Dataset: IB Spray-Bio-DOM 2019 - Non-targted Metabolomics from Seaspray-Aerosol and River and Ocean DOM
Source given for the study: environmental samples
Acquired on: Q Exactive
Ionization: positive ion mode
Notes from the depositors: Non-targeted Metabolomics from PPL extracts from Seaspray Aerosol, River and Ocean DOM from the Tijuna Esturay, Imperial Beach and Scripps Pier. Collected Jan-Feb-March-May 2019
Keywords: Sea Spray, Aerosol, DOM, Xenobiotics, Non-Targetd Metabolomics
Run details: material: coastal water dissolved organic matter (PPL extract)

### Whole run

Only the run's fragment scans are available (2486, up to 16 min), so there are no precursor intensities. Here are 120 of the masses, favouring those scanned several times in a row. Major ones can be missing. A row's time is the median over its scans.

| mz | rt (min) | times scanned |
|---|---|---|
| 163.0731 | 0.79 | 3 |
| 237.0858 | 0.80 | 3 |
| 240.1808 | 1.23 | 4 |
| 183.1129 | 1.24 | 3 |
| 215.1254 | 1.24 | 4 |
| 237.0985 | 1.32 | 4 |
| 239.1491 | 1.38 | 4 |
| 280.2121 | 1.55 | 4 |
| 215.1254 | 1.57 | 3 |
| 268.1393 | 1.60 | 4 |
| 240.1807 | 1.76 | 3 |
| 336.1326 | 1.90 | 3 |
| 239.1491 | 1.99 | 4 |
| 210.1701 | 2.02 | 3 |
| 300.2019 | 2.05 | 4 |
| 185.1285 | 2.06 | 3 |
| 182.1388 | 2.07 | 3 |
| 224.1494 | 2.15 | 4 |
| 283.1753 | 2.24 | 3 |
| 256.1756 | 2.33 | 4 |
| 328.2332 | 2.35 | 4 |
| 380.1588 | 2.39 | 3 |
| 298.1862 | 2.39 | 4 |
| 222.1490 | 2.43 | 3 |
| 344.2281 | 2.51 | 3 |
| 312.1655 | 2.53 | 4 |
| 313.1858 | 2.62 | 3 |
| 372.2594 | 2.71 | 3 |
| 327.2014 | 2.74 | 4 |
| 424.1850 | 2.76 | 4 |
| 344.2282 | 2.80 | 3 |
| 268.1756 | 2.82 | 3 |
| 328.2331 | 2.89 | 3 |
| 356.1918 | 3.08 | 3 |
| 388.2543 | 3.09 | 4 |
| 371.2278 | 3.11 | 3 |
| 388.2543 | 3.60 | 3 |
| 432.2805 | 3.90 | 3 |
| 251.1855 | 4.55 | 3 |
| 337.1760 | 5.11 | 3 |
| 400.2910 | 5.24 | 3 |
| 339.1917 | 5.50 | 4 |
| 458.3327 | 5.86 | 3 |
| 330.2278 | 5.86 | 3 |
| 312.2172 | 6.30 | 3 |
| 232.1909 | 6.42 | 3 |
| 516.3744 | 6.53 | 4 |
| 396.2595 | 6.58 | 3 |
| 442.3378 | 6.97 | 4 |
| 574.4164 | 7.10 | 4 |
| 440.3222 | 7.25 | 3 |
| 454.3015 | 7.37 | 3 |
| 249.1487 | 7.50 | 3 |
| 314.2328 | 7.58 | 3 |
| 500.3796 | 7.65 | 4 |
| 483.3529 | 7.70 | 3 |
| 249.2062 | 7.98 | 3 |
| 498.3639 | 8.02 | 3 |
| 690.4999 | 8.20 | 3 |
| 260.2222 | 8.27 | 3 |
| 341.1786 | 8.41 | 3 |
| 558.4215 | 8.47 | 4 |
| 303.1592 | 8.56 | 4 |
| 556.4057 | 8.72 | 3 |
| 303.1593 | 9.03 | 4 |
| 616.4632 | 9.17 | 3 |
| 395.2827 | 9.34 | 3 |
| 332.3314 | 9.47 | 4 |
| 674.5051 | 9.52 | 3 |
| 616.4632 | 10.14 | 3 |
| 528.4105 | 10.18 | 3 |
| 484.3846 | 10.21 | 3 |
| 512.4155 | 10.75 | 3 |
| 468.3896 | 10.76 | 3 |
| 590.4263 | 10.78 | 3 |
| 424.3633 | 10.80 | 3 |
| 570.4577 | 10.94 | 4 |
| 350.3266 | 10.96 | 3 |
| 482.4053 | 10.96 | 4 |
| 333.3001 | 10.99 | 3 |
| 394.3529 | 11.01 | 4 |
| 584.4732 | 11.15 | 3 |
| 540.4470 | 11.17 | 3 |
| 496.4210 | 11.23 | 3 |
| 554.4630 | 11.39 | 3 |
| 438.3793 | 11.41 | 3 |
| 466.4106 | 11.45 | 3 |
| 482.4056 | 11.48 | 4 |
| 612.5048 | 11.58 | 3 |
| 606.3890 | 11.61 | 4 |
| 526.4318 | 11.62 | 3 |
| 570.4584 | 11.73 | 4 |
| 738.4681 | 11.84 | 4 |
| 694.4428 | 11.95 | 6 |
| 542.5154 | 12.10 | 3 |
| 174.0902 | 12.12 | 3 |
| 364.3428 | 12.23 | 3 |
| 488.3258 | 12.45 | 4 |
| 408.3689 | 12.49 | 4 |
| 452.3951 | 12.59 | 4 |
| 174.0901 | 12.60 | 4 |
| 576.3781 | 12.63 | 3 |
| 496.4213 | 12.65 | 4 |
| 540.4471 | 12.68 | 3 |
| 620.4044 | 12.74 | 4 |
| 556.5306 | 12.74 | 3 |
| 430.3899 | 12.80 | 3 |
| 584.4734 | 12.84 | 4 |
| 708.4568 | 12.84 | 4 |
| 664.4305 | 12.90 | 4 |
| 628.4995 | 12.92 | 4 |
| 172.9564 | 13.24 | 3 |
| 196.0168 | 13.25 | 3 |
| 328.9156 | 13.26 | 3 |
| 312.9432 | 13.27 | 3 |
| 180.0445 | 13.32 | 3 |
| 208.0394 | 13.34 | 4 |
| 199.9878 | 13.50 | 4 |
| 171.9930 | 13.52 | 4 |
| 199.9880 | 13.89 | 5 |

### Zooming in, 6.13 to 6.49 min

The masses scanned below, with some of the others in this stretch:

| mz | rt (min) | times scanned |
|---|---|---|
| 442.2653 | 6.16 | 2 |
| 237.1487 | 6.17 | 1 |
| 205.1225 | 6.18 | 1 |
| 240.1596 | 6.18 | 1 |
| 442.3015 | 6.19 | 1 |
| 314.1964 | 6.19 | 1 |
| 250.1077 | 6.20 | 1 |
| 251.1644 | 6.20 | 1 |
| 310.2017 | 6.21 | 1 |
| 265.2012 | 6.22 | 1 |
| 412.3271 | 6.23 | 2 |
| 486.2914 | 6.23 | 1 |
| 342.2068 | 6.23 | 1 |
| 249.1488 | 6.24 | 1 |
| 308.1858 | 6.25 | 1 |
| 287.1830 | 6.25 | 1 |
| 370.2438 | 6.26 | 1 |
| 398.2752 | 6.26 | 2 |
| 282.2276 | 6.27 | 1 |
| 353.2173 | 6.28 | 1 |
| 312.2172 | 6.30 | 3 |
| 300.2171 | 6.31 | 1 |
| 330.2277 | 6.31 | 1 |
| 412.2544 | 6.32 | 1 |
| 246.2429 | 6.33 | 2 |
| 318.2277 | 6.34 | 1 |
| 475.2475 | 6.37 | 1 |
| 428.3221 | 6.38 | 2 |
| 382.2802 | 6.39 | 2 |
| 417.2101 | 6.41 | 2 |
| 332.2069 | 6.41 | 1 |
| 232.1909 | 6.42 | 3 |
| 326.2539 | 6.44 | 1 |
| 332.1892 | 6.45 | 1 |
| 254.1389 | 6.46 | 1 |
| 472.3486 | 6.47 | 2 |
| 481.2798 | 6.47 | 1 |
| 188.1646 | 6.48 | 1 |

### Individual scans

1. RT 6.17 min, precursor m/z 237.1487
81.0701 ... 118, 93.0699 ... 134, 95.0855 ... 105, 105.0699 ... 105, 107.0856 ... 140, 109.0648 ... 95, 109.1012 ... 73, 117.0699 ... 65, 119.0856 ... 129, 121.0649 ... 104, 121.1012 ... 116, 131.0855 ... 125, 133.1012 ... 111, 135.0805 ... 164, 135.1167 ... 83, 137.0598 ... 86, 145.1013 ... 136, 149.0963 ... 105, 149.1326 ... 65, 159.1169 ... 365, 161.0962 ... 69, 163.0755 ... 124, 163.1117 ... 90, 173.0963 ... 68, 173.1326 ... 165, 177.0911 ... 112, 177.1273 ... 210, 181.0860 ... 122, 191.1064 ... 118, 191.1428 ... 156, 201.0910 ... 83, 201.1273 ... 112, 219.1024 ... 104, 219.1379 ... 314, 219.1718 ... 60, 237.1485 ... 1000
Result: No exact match. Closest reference: parthenolide, C=C1C(=O)OC2C1CCC(C)=CCCC1(C)OC21 ([M+H]+ 249.1485), shifted by -12.0000 (-C). Likely C14H20O3, observed as [M+H]+. Treat the relationship as a lead only.
Peak assignments: 237.1485: C14H21O3+ precursor; 219.1379: C14H19O2+; 201.1273: C14H17O+; 191.1428: C13H19O+; 191.1064: C12H15O2+; 177.1273: C12H17O+; 177.0911: C11H13O2+; 173.1326: C13H17+; 173.0963: C12H13O+; 163.1117: C11H15O+; 163.0755: C10H11O2+; 161.0962: C11H13O+; 159.1169: C12H15+; 149.1326: C11H17+; 149.0963: C10H13O+; 145.1013: C11H13+; 137.0598: C8H9O2+; 135.1167: C10H15+; 135.0805: C9H11O+; 131.0855: C10H11+; 121.1012: C9H13+; 121.0649: C8H9O+; 119.0856: C9H11+; 117.0699: C9H9+; 109.1012: C8H13+; 109.0648: C7H9O+; 107.0856: C8H11+; 105.0699: C8H9+; 95.0855: C7H11+; 93.0699: C7H9+; 81.0701: C6H9+

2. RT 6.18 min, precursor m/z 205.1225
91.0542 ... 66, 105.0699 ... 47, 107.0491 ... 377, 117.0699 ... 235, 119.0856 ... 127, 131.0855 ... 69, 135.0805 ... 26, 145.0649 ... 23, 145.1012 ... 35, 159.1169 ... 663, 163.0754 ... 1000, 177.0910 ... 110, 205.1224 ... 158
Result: The ion is C13H17O2+. Estimated probability 1.00. Likely class: Phenylpropanoic acids.
Peak assignments: 205.1224: C13H17O2+ precursor; 177.0910: C11H13O2+; 163.0754: C10H11O2+; 159.1169: C12H15+; 131.0855: C10H11+; 119.0856: C9H11+; 117.0699: C9H9+; 107.0491: C7H7O+; 105.0699: C8H9+; 91.0542: C7H7+

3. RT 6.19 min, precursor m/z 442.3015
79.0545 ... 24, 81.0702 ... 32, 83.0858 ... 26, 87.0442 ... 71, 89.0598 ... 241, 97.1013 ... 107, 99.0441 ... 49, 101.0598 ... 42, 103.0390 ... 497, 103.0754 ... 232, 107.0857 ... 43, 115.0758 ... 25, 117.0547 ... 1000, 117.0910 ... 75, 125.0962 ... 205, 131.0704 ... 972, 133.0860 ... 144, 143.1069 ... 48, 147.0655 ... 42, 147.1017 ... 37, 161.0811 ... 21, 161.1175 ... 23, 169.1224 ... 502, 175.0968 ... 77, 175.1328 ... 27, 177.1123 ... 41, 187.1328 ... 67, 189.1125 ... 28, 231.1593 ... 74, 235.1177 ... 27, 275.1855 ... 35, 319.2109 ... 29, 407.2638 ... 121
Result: Ion C20H44NO9+, likely [M+NH4]+ of C20H40O9; structure open. Estimated probability 0.99.
Peak assignments: 407.2638: C20H39O8+; 231.1593: C12H23O4+; 187.1328: C10H19O3+; 177.1123: C8H17O4+; 175.0968: C8H15O4+; 169.1224: C10H17O2+; 147.0655: C6H11O4+; 143.1069: C8H15O2+; 131.0704: C6H11O3+; 125.0962: C8H13O+; 117.0910: C6H13O2+; 117.0547: C5H9O3+; 107.0857: C8H11+; 103.0754: C5H11O2+; 103.0390: C4H7O3+; 101.0598: C5H9O2+; 99.0441: C5H7O2+; 97.1013: C7H13+; 89.0598: C4H9O2+; 87.0442: C4H7O2+

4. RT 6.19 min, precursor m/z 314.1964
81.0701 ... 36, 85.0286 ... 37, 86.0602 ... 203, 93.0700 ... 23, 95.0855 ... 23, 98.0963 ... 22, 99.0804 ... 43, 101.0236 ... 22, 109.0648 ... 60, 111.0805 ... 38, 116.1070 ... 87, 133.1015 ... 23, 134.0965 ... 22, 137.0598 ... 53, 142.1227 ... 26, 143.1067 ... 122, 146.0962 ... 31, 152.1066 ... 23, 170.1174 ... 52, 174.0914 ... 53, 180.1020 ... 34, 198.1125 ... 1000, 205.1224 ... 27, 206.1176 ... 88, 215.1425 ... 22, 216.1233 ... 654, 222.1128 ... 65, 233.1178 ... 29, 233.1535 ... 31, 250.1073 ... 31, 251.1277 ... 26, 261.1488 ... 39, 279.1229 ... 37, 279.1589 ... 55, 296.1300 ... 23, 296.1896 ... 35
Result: The ion is C16H28NO5+. Estimated probability 0.99.
Peak assignments: 279.1589: C16H23O4+; 216.1233: C10H18NO4+; 198.1125: C10H16NO3+; 170.1174: C9H16NO2+; 143.1067: C8H15O2+; 137.0598: C8H9O2+; 116.1070: C6H14NO+; 109.0648: C7H9O+; 99.0804: C6H11O+; 86.0602: C4H8NO+

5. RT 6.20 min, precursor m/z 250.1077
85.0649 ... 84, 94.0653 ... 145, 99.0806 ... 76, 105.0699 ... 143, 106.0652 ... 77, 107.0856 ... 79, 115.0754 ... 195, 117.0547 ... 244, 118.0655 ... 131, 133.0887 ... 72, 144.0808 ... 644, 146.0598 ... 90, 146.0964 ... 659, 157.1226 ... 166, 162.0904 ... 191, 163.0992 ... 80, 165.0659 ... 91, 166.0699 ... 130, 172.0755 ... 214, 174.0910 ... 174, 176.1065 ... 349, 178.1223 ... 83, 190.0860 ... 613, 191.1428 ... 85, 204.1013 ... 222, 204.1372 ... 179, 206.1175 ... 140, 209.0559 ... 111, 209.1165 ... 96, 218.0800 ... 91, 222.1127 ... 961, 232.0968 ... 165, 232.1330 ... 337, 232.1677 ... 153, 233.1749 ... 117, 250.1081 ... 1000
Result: The ion is C13H16NO4+. Estimated probability 0.96.
Peak assignments: 250.1081: C13H16NO4+ precursor; 232.0968: C13H14NO3+; 222.1127: C12H16NO3+; 206.1175: C12H16NO2+; 204.1013: C12H14NO2+; 190.0860: C11H12NO2+; 178.1223: C11H16NO+; 176.1065: C11H14NO+; 174.0910: C11H12NO+; 172.0755: C11H10NO+; 146.0964: C10H12N+; 146.0598: C9H8NO+; 144.0808: C10H10N+; 118.0655: C8H8N+; 117.0547: C5H9O3+; 115.0754: C6H11O2+; 107.0856: C8H11+; 106.0652: C7H8N+; 105.0699: C8H9+; 99.0806: C6H11O+; 94.0653: C6H8N+; 85.0649: C5H9O+

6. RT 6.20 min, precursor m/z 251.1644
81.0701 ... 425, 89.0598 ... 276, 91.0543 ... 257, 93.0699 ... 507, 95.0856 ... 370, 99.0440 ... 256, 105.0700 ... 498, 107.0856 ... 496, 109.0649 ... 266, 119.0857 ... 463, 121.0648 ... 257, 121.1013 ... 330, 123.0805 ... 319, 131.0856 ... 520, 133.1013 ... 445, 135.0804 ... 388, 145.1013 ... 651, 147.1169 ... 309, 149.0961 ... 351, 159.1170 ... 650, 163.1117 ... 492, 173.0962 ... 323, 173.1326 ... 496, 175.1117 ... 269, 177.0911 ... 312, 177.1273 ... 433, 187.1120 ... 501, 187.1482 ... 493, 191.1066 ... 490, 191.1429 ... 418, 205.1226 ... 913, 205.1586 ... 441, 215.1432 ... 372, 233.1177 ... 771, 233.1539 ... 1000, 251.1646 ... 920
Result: Ion C15H23O3+, likely [M+H]+ of C15H22O3; structure open. Estimated probability 0.91.
Peak assignments: 251.1646: C15H23O3+ precursor; 233.1539: C15H21O2+; 215.1432: C15H19O+; 205.1586: C14H21O+; 205.1226: C13H17O2+; 191.1429: C13H19O+; 191.1066: C12H15O2+; 187.1482: C14H19+; 187.1120: C13H15O+; 177.1273: C12H17O+; 177.0911: C11H13O2+; 175.1117: C12H15O+; 173.1326: C13H17+; 173.0962: C12H13O+; 163.1117: C11H15O+; 159.1170: C12H15+; 149.0961: C10H13O+; 147.1169: C11H15+; 145.1013: C11H13+; 135.0804: C9H11O+; 131.0856: C10H11+; 123.0805: C8H11O+; 121.1013: C9H13+; 121.0648: C8H9O+; 119.0857: C9H11+; 109.0649: C7H9O+; 107.0856: C8H11+; 105.0700: C8H9+; 99.0440: C5H7O2+; 95.0856: C7H11+; 93.0699: C7H9+; 91.0543: C7H7+; 81.0701: C6H9+

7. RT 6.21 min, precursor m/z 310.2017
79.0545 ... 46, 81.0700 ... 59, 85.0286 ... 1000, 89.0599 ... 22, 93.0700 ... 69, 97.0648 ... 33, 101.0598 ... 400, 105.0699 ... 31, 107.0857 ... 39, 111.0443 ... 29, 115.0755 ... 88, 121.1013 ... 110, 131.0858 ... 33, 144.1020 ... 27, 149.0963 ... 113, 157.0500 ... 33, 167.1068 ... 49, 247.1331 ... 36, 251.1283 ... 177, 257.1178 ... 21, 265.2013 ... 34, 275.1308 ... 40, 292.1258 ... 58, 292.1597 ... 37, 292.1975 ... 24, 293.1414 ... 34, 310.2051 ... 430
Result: CAR 10:3, C17H27NO4, [M+H]+; acylcarnitine by its class-specific fragments. The chain is known only by its carbons and double bonds.
Peak assignments: 310.2051: C17H28NO4+ precursor; 251.1283: C14H19O4+; 167.1068: C10H15O2+; 149.0963: C10H13O+; 121.1013: C9H13+; 115.0755: C6H11O2+; 101.0598: C5H9O2+; 93.0700: C7H9+; 85.0286: C4H5O2+; 81.0700: C6H9+; 79.0545: C6H7+

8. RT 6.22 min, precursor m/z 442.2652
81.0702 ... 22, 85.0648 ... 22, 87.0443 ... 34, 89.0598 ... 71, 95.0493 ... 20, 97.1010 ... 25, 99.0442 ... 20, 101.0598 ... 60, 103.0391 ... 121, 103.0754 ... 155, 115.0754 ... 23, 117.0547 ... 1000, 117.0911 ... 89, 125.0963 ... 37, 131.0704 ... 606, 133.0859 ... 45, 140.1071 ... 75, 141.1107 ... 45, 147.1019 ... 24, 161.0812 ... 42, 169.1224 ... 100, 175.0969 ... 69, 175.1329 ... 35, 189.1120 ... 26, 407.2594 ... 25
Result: Ion C19H40NO10+, likely [M+NH4]+ of C19H36O10; structure open. Estimated probability 0.95. Likely class: Carboxylic acids and derivatives.
Peak assignments: 175.0969: C8H15O4+; 169.1224: C10H17O2+; 161.0812: C7H13O4+; 131.0704: C6H11O3+; 117.0911: C6H13O2+; 117.0547: C5H9O3+; 103.0754: C5H11O2+; 103.0391: C4H7O3+; 101.0598: C5H9O2+; 89.0598: C4H9O2+

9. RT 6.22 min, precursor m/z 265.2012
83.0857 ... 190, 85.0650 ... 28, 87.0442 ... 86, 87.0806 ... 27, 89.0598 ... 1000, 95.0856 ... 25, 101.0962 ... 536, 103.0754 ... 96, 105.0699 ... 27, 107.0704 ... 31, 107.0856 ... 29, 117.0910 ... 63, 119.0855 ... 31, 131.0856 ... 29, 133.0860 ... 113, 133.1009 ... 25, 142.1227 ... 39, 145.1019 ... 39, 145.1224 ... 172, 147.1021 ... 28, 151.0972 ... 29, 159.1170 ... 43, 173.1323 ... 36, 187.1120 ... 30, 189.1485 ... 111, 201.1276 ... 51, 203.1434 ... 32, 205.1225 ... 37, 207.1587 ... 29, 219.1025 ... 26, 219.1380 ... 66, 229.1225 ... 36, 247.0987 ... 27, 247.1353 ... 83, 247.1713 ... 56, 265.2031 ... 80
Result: Ion C13H29O5+, likely [M+H]+ of C13H28O5; structure open. Estimated probability 0.98. Likely class: Organooxygen compounds.
Peak assignments: 265.2031: C13H29O5+ precursor; 189.1485: C10H21O3+; 145.1224: C8H17O2+; 117.0910: C6H13O2+; 103.0754: C5H11O2+; 101.0962: C6H13O+; 89.0598: C4H9O2+; 87.0442: C4H7O2+; 83.0857: C6H11+

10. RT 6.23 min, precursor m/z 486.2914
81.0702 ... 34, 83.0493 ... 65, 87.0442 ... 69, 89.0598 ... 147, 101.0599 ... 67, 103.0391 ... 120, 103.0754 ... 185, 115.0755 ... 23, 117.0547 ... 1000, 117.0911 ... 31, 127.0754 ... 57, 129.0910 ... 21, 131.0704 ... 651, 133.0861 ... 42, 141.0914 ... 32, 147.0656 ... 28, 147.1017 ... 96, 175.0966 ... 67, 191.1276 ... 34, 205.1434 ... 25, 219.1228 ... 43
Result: Ion C21H44NO11+, likely [M+NH4]+ of C21H40O11; structure open. Estimated probability 0.94. Likely class: Carboxylic acids and derivatives.
Chance of each structure for C21H40O11 [M+NH4]+: CCOC(=O)CCOCCOCCOCCOCCOCCOCCOCCC(=O)OC 5%; COC(=O)COCCOCCOCCOCCOCCOCCOCC(=O)OC(C)(C)C 5%; not listed 90%
Peak assignments: 219.1228: C10H19O5+; 175.0966: C8H15O4+; 147.1017: C7H15O3+; 131.0704: C6H11O3+; 127.0754: C7H11O2+; 117.0547: C5H9O3+; 103.0754: C5H11O2+; 103.0391: C4H7O3+; 101.0599: C5H9O2+; 89.0598: C4H9O2+; 87.0442: C4H7O2+; 83.0493: C5H7O+

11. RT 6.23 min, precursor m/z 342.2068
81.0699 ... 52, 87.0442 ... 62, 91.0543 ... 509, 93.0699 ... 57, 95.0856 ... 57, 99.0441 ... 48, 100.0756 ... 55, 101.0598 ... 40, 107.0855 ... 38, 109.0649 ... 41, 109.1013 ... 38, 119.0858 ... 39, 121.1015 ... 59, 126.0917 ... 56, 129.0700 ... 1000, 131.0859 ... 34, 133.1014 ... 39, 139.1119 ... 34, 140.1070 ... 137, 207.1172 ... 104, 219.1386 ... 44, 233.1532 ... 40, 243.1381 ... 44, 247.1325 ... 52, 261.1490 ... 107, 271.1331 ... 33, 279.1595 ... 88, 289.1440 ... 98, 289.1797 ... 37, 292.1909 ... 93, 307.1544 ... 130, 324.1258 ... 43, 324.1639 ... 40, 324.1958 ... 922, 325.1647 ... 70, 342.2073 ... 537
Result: The ion is C21H28NO3+. Estimated probability 0.99. Likely class: Benzene and substituted derivatives.
Peak assignments: 342.2073: C21H28NO3+ precursor; 324.1958: C21H26NO2+; 292.1909: C17H26NO3+; 261.1490: C16H21O3+; 247.1325: C15H19O3+; 243.1381: C16H19O2+; 233.1532: C15H21O2+; 219.1386: C14H19O2+; 207.1172: C16H15+; 140.1070: C8H14NO+; 129.0700: C10H9+; 126.0917: C7H12NO+; 121.1015: C9H13+; 109.0649: C7H9O+; 101.0598: C5H9O2+; 100.0756: C5H10NO+; 99.0441: C5H7O2+; 95.0856: C7H11+; 93.0699: C7H9+; 91.0543: C7H7+; 87.0442: C4H7O2+; 81.0699: C6H9+

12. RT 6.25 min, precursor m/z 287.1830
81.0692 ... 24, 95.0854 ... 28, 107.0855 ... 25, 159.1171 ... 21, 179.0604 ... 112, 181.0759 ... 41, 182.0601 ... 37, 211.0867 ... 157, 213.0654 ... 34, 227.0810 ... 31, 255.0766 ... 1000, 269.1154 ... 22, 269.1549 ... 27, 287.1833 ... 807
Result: Elutes with scan 9, and the two masses fit one molecule, C13H28O5, as [M+H]+ there and [M+Na]+ here. The ion is then C13H28NaO5+.

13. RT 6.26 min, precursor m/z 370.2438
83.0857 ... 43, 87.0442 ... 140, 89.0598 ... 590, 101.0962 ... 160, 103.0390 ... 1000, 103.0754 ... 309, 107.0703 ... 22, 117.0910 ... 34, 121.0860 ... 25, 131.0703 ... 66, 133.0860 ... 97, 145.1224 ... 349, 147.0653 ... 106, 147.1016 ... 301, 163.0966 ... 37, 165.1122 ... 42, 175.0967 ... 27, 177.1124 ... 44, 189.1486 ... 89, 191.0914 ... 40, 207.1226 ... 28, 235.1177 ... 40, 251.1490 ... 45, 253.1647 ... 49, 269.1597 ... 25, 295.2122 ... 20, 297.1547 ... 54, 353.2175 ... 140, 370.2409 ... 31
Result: Ion C16H36NO8+, likely [M+NH4]+ of C16H32O8; structure open. Estimated probability 0.99.
Chance of each structure for C16H32O8 [M+NH4]+: CCCCOCCOCCOCCOCCOCCOCC(=O)O 43%; not listed 57%
Peak assignments: 370.2409: C16H36NO8+ precursor; 353.2175: C16H33O8+; 297.1547: C12H25O8+; 253.1647: C11H25O6+; 251.1490: C11H23O6+; 191.0914: C8H15O5+; 189.1486: C10H21O3+; 177.1124: C8H17O4+; 165.1122: C7H17O4+; 147.1016: C7H15O3+; 147.0653: C6H11O4+; 145.1224: C8H17O2+; 131.0703: C6H11O3+; 103.0754: C5H11O2+; 103.0390: C4H7O3+; 101.0962: C6H13O+; 89.0598: C4H9O2+; 87.0442: C4H7O2+; 83.0857: C6H11+

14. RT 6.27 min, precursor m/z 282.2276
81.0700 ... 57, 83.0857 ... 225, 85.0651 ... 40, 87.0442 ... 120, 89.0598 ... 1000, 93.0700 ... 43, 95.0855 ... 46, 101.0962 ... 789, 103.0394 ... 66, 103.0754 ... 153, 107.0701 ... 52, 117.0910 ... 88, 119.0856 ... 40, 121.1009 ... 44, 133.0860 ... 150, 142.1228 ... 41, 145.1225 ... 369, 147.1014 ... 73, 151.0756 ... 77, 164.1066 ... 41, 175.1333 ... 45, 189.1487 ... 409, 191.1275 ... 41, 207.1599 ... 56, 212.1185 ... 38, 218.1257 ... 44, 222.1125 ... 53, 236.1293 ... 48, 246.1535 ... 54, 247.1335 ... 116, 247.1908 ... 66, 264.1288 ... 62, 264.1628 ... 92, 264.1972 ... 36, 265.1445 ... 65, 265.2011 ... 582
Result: Comes out with scan 9, and together they fit one molecule, C13H28O5, as [M+H]+ there and [M+NH4]+ here. That would make the ion C13H32NO5+.
Chance of each structure for C13H28O5 [M+NH4]+: 1-[2-[2-(2-butoxyethoxy)ethoxy]ethoxy]propan-2-ol, CCCCOCCOCCOCCOCC(C)O 18%; 3-[2-[2-(2-butoxyethoxy)ethoxy]ethoxy]propan-1-ol, CCCCOCCOCCOCCOCCCO (in silico) 5%; not listed 77%
Peak assignments: 265.2011: C13H29O5+; 247.1908: C13H27O4+; 207.1599: C10H23O4+; 189.1487: C10H21O3+; 147.1014: C7H15O3+; 145.1225: C8H17O2+; 121.1009: C9H13+; 117.0910: C6H13O2+; 107.0701: C4H11O3+; 103.0754: C5H11O2+; 103.0394: C4H7O3+; 101.0962: C6H13O+; 95.0855: C7H11+; 93.0700: C7H9+; 89.0598: C4H9O2+; 87.0442: C4H7O2+; 85.0651: C5H9O+; 83.0857: C6H11+; 81.0700: C6H9+

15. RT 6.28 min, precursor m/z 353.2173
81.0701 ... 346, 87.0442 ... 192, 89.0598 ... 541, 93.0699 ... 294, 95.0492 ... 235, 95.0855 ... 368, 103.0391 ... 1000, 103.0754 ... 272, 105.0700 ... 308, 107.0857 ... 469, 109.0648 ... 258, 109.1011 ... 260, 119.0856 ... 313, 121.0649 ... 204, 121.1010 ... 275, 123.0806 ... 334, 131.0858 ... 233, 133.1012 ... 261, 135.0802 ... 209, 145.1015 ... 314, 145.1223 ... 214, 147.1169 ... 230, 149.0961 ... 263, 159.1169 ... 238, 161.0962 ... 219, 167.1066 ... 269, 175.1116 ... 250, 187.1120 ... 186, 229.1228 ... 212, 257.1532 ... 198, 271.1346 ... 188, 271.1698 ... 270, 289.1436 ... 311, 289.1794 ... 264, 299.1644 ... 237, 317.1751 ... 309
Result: Appears at about the same time as scan 13, and the two masses fit one molecule, C16H32O8, as [M+NH4]+ there and [M+H]+ here. So this ion is probably C16H33O8+.
Chance of each structure for C16H32O8 [M+H]+: CCCCOCCOCCOCCOCCOCCOCC(=O)O 29%; not listed 71%
Peak assignments: 187.1120: C13H15O+; 175.1116: C12H15O+; 167.1066: C10H15O2+; 161.0962: C11H13O+; 159.1169: C12H15+; 149.0961: C10H13O+; 147.1169: C11H15+; 145.1223: C8H17O2+; 145.1015: C11H13+; 135.0802: C9H11O+; 131.0858: C10H11+; 123.0806: C8H11O+; 121.1010: C9H13+; 121.0649: C8H9O+; 119.0856: C9H11+; 109.1011: C8H13+; 109.0648: C7H9O+; 107.0857: C8H11+; 105.0700: C8H9+; 103.0754: C5H11O2+; 103.0391: C4H7O3+; 95.0855: C7H11+; 95.0492: C6H7O+; 93.0699: C7H9+; 89.0598: C4H9O2+; 87.0442: C4H7O2+; 81.0701: C6H9+

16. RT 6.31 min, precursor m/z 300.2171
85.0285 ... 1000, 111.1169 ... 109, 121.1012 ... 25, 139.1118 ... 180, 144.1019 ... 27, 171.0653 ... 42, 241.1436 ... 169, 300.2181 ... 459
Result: Lipid: CAR 9:1 (C16H29NO4, [M+H]+). The chain is known only by its carbons and double bonds.
Peak assignments: 300.2181: C16H30NO4+ precursor; 241.1436: C13H21O4+; 171.0653: C8H11O4+; 139.1118: C9H15O+; 111.1169: C8H15+; 85.0285: C4H5O2+

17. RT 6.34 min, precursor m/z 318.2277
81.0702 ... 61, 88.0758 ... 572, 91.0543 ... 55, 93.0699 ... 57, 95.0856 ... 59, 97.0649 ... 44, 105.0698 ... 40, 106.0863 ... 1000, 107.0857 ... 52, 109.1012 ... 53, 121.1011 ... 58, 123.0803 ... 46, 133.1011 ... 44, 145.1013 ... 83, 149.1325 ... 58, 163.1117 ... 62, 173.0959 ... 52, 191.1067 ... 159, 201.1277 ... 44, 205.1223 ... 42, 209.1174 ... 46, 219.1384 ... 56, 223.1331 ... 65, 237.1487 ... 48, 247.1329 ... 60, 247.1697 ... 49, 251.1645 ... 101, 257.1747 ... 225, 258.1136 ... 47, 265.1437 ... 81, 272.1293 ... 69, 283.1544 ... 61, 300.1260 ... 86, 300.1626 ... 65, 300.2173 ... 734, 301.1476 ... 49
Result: Ion C16H32NO5+, likely [M+H]+ of C16H31NO5; structure open. Estimated probability 0.94.
Peak assignments: 300.2173: C16H30NO4+; 257.1747: C14H25O4+; 251.1645: C15H23O3+; 247.1697: C16H23O2+; 237.1487: C14H21O3+; 223.1331: C13H19O3+; 219.1384: C14H19O2+; 205.1223: C13H17O2+; 201.1277: C14H17O+; 173.0959: C12H13O+; 163.1117: C11H15O+; 149.1325: C11H17+; 145.1013: C11H13+; 123.0803: C8H11O+; 121.1011: C9H13+; 109.1012: C8H13+; 107.0857: C8H11+; 106.0863: C4H12NO2+; 97.0649: C6H9O+; 95.0856: C7H11+; 93.0699: C7H9+; 91.0543: C7H7+; 88.0758: C4H10NO+; 81.0702: C6H9+

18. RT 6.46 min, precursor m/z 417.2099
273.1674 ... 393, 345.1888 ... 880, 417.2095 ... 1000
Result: Ion C18H34NaO9+, likely [M+Na]+ of C18H34O9; structure open. Estimated probability 0.95. Likely class: Carboxylic acids and derivatives.
Chance of each structure for C18H34O9 [M+Na]+: O=C(O)CCOCCCOCCCOCCCOCCCOCCC(=O)O (in silico) 15%; C=CCOCCOCCOCCOCCOCCOCCOCCC(=O)O 8%; not listed 77%
Peak assignments: 417.2095: C18H34NaO9+ precursor; 345.1888: C15H30NaO7+; 273.1674: C12H26NaO5+

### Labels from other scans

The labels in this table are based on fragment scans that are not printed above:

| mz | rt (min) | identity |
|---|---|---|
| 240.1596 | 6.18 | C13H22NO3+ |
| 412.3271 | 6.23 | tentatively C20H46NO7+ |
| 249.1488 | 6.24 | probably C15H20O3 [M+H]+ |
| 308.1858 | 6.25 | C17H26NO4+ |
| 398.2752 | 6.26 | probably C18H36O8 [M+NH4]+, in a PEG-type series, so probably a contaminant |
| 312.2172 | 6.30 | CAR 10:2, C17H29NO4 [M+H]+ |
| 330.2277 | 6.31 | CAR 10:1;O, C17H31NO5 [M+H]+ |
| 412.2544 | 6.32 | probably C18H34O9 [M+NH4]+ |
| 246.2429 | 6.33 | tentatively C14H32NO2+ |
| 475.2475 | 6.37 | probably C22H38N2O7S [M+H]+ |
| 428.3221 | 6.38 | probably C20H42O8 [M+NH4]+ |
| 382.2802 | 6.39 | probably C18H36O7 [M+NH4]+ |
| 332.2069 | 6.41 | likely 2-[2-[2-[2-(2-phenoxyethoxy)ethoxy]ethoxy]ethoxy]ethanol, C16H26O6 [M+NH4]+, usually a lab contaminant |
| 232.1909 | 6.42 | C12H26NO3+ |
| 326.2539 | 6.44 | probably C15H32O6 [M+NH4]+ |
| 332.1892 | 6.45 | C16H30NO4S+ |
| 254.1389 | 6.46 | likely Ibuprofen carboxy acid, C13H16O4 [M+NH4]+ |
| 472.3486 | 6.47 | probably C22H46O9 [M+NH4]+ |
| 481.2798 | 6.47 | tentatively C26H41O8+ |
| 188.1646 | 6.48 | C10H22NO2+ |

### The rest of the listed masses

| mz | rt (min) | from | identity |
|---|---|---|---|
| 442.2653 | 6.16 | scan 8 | probably C19H36O10 [M+NH4]+ |
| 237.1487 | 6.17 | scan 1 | probably C14H20O3 [M+H]+ |
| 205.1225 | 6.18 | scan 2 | C13H17O2+ |
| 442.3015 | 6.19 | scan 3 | probably C20H40O9 [M+NH4]+, in a PEG-type series, so probably a contaminant |
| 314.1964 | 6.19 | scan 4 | C16H28NO5+ |
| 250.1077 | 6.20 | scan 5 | C13H16NO4+ |
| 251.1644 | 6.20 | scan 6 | probably C15H22O3 [M+H]+ |
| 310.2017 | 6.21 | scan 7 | CAR 10:3, C17H27NO4 [M+H]+ |
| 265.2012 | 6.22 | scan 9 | probably C13H28O5 [M+H]+ |
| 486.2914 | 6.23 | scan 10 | probably C21H40O11 [M+NH4]+ |
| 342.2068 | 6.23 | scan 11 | C21H28NO3+ |
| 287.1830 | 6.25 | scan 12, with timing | probably [M+Na]+ of the molecule that gives 265.2012 (C13H28O5) |
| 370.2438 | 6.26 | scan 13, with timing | probably [M+NH4]+ of the molecule that gives 353.2173 (C16H32O8) |
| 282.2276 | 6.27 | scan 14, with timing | probably [M+NH4]+ of the molecule that gives 265.2012 (C13H28O5) |
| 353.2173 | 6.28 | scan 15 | probably C16H32O8 [M+H]+ |
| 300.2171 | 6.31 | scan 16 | CAR 9:1, C16H29NO4 [M+H]+ |
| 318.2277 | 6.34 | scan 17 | probably C16H31NO5 [M+H]+ |
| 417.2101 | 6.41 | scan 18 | probably C18H34O9 [M+Na]+ |

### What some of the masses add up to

- At 6.22 min, 3 masses probably come from one molecule, C13H28O5: 265.2012 [M+H]+, 287.1830 [M+Na]+ and 282.2276 [M+NH4]+.
- At 6.28 min, 2 masses probably come from one molecule, C16H32O8: 353.2173 [M+H]+ and 370.2438 [M+NH4]+.